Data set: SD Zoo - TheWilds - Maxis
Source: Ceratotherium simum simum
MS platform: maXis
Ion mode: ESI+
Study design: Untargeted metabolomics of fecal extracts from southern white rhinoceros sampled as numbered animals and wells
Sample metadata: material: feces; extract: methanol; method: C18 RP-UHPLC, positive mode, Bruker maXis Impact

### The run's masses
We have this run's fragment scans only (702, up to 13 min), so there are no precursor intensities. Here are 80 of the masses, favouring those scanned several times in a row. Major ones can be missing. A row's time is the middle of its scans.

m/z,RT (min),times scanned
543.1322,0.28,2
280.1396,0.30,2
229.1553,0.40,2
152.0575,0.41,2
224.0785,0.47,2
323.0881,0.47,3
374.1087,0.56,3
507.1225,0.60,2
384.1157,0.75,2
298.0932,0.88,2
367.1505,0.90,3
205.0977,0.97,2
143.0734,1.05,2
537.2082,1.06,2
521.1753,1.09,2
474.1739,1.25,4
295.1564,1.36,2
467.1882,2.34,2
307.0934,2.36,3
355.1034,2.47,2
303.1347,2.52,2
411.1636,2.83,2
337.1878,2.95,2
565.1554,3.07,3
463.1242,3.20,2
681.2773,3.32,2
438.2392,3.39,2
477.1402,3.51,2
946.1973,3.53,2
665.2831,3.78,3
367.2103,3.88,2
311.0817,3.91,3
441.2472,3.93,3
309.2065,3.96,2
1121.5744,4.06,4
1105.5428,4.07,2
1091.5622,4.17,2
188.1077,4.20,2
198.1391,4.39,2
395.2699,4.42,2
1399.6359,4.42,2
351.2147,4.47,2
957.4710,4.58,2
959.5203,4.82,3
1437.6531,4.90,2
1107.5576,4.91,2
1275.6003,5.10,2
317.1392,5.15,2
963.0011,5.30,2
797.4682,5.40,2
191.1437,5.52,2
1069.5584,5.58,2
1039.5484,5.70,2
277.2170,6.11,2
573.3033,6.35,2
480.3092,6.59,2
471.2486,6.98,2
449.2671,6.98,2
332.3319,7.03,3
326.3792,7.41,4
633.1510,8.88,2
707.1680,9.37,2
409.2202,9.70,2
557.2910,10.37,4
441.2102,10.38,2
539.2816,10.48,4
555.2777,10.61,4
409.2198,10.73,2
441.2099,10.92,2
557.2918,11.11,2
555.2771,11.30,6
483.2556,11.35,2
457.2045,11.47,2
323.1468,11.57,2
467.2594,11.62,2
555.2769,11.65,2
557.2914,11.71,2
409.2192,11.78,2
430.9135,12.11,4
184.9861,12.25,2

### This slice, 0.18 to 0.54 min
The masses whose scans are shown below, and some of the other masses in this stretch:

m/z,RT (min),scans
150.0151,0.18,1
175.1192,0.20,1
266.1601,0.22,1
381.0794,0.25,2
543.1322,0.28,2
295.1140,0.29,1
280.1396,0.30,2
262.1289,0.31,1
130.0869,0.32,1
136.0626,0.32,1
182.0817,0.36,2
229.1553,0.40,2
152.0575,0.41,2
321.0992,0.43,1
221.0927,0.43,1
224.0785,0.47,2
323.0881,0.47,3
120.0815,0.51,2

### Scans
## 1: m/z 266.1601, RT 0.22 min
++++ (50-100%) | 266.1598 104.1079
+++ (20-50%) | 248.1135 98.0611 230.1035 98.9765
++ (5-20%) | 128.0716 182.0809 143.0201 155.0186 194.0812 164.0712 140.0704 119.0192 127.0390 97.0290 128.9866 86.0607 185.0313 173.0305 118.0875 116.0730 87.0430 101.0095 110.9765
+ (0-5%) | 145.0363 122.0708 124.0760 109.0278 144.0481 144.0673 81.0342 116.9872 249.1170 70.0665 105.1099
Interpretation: Ion formula C11H24NO6+; adduct and structure open. A better scan would help confirm this.

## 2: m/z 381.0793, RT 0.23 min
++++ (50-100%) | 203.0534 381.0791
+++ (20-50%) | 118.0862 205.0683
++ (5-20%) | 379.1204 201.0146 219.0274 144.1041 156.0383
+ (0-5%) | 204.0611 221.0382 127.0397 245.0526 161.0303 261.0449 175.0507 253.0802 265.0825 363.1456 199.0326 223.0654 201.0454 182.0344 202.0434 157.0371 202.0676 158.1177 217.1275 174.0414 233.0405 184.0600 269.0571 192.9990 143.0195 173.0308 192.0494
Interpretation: Ranked ion formulas (unconfirmed): C13H21N2O7S2+, score 0.11. By mass alone: 118.0862 C5H12NO2+.

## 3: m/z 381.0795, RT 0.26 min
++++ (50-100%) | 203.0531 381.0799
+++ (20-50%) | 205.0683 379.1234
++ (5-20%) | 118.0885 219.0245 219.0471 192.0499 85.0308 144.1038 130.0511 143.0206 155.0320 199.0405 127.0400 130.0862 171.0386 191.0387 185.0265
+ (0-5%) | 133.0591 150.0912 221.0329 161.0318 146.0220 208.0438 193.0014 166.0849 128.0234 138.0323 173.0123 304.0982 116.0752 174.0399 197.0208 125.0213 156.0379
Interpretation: Tentative composition C15H18NaO10+. Estimated probability 0.70.
Peak formulas, by exact mass:
  127.0400 C6H7O3+
  155.0320 C5H8NaO4+
  199.0405 C12H7O3+
  203.0531 C6H12NaO6+
  381.0799 precursor

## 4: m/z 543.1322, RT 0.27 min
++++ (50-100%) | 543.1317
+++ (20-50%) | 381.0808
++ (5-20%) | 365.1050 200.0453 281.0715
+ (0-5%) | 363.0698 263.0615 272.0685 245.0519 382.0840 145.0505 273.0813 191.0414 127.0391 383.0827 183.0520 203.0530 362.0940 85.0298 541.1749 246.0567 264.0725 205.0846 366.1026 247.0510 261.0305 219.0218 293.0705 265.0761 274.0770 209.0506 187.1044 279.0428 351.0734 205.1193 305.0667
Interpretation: Neutral losses: C6H10O5 to 381.0808, C6H12O6 to 363.0698.

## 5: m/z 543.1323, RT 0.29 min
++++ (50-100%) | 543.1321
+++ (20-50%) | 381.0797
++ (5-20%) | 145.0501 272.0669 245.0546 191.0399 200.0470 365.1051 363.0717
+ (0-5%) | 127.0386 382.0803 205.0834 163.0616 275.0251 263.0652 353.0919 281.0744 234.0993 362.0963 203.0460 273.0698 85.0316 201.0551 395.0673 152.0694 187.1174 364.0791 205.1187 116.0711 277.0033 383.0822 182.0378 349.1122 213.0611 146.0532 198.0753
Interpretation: Neutral losses: C6H10O5 to 381.0797, C6H12O6 to 363.0717.

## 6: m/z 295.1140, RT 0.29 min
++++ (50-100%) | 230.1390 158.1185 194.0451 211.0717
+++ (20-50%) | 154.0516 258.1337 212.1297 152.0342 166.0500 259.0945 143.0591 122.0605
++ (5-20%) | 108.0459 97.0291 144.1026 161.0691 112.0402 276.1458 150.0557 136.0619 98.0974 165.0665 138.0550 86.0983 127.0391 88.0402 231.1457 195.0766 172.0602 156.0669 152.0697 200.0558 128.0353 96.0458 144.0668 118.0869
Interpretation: C10H19N2O8+; most likely C10H18N2O8 as [M+H]+. No structure assigned. A better scan would help confirm this. Estimated probability 0.90.
Possible structures for C10H18N2O8 [M+H]+ (probability):
  NC(=O)CC(NC(C=O)C(O)C(O)C(O)CO)C(=O)O (in silico) 12%
  Fructose-asparagine, NC(=O)CC(NCC(=O)C(O)C(O)C(O)CO)C(=O)O 9%
  NC(=O)CC(NCC1(O)OCC(O)C(O)C1O)C(=O)O 4%
  none of these 75%
Peak formulas, by exact mass:
  88.0402 C3H6NO2+
  96.0458 C5H6NO+
  97.0291 C5H5O2+
  98.0974 C6H12N+
  108.0459 C6H6NO+
  112.0402 C5H6NO2+
  118.0869 C5H12NO2+
  122.0605 C7H8NO+
  127.0391 C6H7O3+
  128.0353 C5H6NO3+
  136.0619 C4H10NO4+
  138.0550 C7H8NO2+
  144.0668 C6H10NO3+
  144.1026 C7H14NO2+
  150.0557 C8H8NO2+
  152.0342 C7H6NO3+
  154.0516 C7H8NO3+
  156.0669 C7H10NO3+
  158.1185 C8H16NO2+
  165.0665 C8H9N2O2+
  166.0500 C8H8NO3+
  194.0451 C9H8NO4+
  195.0766 C9H11N2O3+
  200.0558 C8H10NO5+
  211.0717 C9H11N2O4+
  259.0945 C10H15N2O6+

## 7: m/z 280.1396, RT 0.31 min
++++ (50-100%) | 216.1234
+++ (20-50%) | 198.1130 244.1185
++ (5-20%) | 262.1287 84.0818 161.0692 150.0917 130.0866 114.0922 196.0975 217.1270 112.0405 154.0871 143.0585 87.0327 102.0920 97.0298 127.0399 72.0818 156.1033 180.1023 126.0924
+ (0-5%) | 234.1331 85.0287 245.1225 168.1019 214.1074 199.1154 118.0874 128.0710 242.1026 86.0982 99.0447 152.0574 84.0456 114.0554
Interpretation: Level 3: related to the [M+H]+ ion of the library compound, CC(C)(C)C(N)C(=O)OCC(=O)C(O)C(O)C(O)CO, with -CH2 (-14.0157 Da). Ion C11H22NO7+, neutral C11H21NO7. The formula is firmer than the structure.
Peak formulas, by exact mass:
  72.0818 C4H10N+
  84.0818 C5H10N+
  85.0287 C4H5O2+
  97.0298 C5H5O2+
  102.0920 C5H12NO+
  114.0922 C6H12NO+
  118.0874 C5H12NO2+
  130.0866 C6H12NO2+
  150.0917 C9H12NO+
  154.0871 C8H12NO2+
  156.1033 C8H14NO2+
  168.1019 C9H14NO2+
  196.0975 C10H14NO3+
  198.1130 C10H16NO3+
  216.1234 C10H18NO4+
  244.1185 C11H18NO5+
  262.1287 C11H20NO6+

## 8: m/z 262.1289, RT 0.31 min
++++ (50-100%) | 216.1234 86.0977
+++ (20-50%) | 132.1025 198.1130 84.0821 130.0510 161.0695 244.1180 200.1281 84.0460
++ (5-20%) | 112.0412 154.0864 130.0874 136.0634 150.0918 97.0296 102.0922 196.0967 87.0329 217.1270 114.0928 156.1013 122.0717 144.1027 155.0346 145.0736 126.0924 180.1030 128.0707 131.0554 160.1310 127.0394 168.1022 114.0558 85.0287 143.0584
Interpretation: Appears at about the same time as scan 7, and the two masses fit one molecule, C11H21NO7, as [M+H]+ there and [M+H-H2O]+ here. So this ion is probably C11H20NO6+.
Peak formulas, by exact mass:
  84.0821 C5H10N+
  85.0287 C4H5O2+
  86.0977 C5H12N+
  97.0296 C5H5O2+
  102.0922 C5H12NO+
  114.0558 C5H8NO2+
  114.0928 C6H12NO+
  126.0924 C7H12NO+
  127.0394 C6H7O3+
  128.0707 C6H10NO2+
  130.0510 C5H8NO3+
  130.0874 C6H12NO2+
  132.1025 C6H14NO2+
  144.1027 C7H14NO2+
  150.0918 C9H12NO+
  154.0864 C8H12NO2+
  168.1022 C9H14NO2+
  180.1030 C10H14NO2+
  196.0967 C10H14NO3+
  198.1130 C10H16NO3+
  200.1281 C10H18NO3+
  216.1234 C10H18NO4+
  244.1180 C11H18NO5+

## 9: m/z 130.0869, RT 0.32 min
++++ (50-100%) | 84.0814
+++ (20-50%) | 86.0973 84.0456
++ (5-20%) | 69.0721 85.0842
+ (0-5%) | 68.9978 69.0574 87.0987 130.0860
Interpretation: C6H12NO2+; most likely C6H11NO2 as [M+H]+. No structure assigned. Estimated probability 0.92. Class: Carboxylic acids and derivatives.
Possible structures for C6H11NO2 [M+H]+ (probability):
  Pipecolic acid, O=C(O)C1CCCCN1 19%
  N-Methyl-L-proline, CN1CCCC1C(=O)O 5%
  cycloleucine, NC1(C(=O)O)CCCC1 3%
  none of these 73%
Peak formulas, by exact mass:
  84.0456 C4H6NO+
  84.0814 C5H10N+
  86.0973 C5H12N+
  130.0860 precursor

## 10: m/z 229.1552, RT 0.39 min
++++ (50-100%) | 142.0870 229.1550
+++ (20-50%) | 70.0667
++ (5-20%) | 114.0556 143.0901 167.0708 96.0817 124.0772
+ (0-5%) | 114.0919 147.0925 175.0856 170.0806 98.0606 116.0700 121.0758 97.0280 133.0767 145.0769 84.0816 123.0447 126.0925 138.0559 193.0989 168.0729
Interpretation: Tentatively Tmap, CC(C(=O)N1CCCC1C(=O)[O-])[N+](C)(C)C (C11H21N2O3, [M]+). Estimated probability 0.65.
Possible structures (probability):
  Tmap, CC(C(=O)N1CCCC1C(=O)[O-])[N+](C)(C)C as [M]+ 65%
  C[N+](C)(C)CCC(=O)N1CCCC1C(=O)O as [M]+ (in silico) 3%
  none of these 32%
Peak formulas, by exact mass:
  96.0817 C6H10N+
  114.0556 C5H8NO2+
  114.0919 C6H12NO+
  124.0772 C7H10NO+
  142.0870 C7H12NO2+
  147.0925 C9H11N2+
  229.1550 precursor

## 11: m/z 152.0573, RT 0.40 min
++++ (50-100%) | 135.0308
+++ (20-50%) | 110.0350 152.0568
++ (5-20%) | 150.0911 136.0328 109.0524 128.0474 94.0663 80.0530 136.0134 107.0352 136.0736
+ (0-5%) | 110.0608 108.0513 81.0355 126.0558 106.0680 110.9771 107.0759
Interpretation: Ion formula C5H6N5O+; adduct and structure open. Estimated probability 0.98. Class: Imidazopyrimidines. A better scan would help confirm this.
Peak formulas, by exact mass:
  107.0352 C4H3N4+
  109.0524 C4H5N4+
  110.0350 C4H4N3O+
  135.0308 C5H3N4O+
  152.0568 precursor

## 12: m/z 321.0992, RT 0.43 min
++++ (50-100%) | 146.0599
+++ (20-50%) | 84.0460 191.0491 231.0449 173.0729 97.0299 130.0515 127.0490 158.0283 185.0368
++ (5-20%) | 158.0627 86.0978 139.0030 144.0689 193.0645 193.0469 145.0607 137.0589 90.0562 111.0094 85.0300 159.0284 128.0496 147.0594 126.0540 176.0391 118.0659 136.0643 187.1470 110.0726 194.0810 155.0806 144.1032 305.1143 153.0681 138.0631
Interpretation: By mass alone: 144.1032 C7H14NO2+, 130.0515 C5H8NO3+, 118.0659 C8H8N+, 97.0299 C5H5O2+, 90.0562 C3H8NO2+, 86.0978 C5H12N+.

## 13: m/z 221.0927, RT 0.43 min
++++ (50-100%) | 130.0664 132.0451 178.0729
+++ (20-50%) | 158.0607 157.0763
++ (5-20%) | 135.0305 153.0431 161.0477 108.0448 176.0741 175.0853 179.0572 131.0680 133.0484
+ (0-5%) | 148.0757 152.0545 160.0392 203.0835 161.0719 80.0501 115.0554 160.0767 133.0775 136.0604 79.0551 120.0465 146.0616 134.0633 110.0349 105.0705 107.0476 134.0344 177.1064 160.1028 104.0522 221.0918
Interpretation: Ion formula C11H13N2O3+; adduct and structure open. Estimated probability 0.97.
Possible structures (probability):
  2-hydroxy-tryptophan, NC(Cc1c(O)[nH]c2ccccc12)C(=O)O as [M+H]+ 15%
  Indole-3-pyrubate, O=C(O)C(=O)Cc1c[nH]c2ccccc12 as [M+NH4]+ 5%
  Oxindolylalanine, NC(CC1C(=O)Nc2ccccc21)C(=O)O as [M+H]+ 4%
  none of these 76%
Peak formulas, by exact mass:
  108.0448 C6H6NO+
  130.0664 C9H8N+
  132.0451 C8H6NO+
  148.0757 C9H10NO+
  153.0431 C7H7NO3+•
  157.0763 C10H9N2+
  158.0607 C10H8NO+
  161.0719 C9H9N2O+
  203.0835 C11H11N2O2+
  221.0918 precursor

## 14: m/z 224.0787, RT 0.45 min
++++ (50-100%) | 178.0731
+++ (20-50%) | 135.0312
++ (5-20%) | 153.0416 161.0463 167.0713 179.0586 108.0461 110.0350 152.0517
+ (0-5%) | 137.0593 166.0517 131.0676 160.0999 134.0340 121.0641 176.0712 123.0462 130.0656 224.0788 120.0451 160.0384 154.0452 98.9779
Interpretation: C8H10N5O3+; most likely C8H9N5O3 as [M+H]+. No structure assigned. Estimated probability 0.97. Class: Carboxylic acids and derivatives.
Possible structures for C8H9N5O3 [M+H]+ (probability):
  2-[(6-oxo-1,7-dihydropurin-2-yl)amino]propanoic acid, CC(Nc1nc2nc[nH]c2c(=O)[nH]1)C(=O)O 47%
  N2-Carboxyethyl-guanine, O=C(O)CCNc1nc2nc[nH]c2c(=O)[nH]1 8%
  none of these 45%
Peak formulas, by exact mass:
  110.0350 C4H4N3O+
  135.0312 C5H3N4O+
  153.0416 C5H5N4O2+
  161.0463 C7H5N4O+
  178.0731 C7H8N5O+
  224.0788 precursor

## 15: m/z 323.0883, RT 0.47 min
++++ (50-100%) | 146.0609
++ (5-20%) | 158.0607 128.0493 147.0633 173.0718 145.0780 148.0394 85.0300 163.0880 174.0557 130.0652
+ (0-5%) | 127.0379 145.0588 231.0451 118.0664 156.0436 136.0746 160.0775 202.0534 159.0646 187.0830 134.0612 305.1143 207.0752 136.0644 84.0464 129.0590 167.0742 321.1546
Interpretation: By mass alone: 130.0652 C9H8N+, 128.0493 C9H6N+.

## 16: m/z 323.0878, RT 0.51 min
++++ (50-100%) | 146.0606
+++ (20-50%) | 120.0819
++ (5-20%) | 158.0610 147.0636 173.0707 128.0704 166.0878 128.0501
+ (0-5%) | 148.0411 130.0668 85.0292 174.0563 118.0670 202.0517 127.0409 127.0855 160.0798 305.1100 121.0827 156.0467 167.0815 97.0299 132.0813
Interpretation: By mass alone: 166.0878 C9H12NO2+, 128.0501 C9H6N+, 120.0819 C8H10N+.

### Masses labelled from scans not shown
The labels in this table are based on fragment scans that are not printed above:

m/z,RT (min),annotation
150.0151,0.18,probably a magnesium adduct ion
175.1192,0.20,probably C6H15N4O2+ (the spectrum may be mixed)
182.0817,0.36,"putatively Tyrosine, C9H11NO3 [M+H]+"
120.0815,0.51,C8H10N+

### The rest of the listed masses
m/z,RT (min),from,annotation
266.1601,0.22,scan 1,probably C11H24NO6+
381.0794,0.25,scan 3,tentatively C15H18NaO10+
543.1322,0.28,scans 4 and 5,unknown
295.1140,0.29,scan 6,probably C10H18N2O8 [M+H]+
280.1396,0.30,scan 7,probably C11H21NO7 [M+H]+
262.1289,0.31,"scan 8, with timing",probably [M+H-H2O]+ of the molecule that gives 280.1396 (C11H21NO7)
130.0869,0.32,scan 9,probably C6H11NO2 [M+H]+
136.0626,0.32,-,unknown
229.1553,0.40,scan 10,"tentatively Tmap, C11H21N2O3 [M]+"
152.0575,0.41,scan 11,probably C5H6N5O+
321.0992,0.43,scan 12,unknown
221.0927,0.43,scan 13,C11H13N2O3+
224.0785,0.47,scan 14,probably C8H9N5O3 [M+H]+
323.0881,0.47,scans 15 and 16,unknown

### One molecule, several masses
- At 0.30 min, 2 masses probably come from one molecule, C11H21NO7: 280.1396 [M+H]+ and 262.1289 [M+H-H2O]+.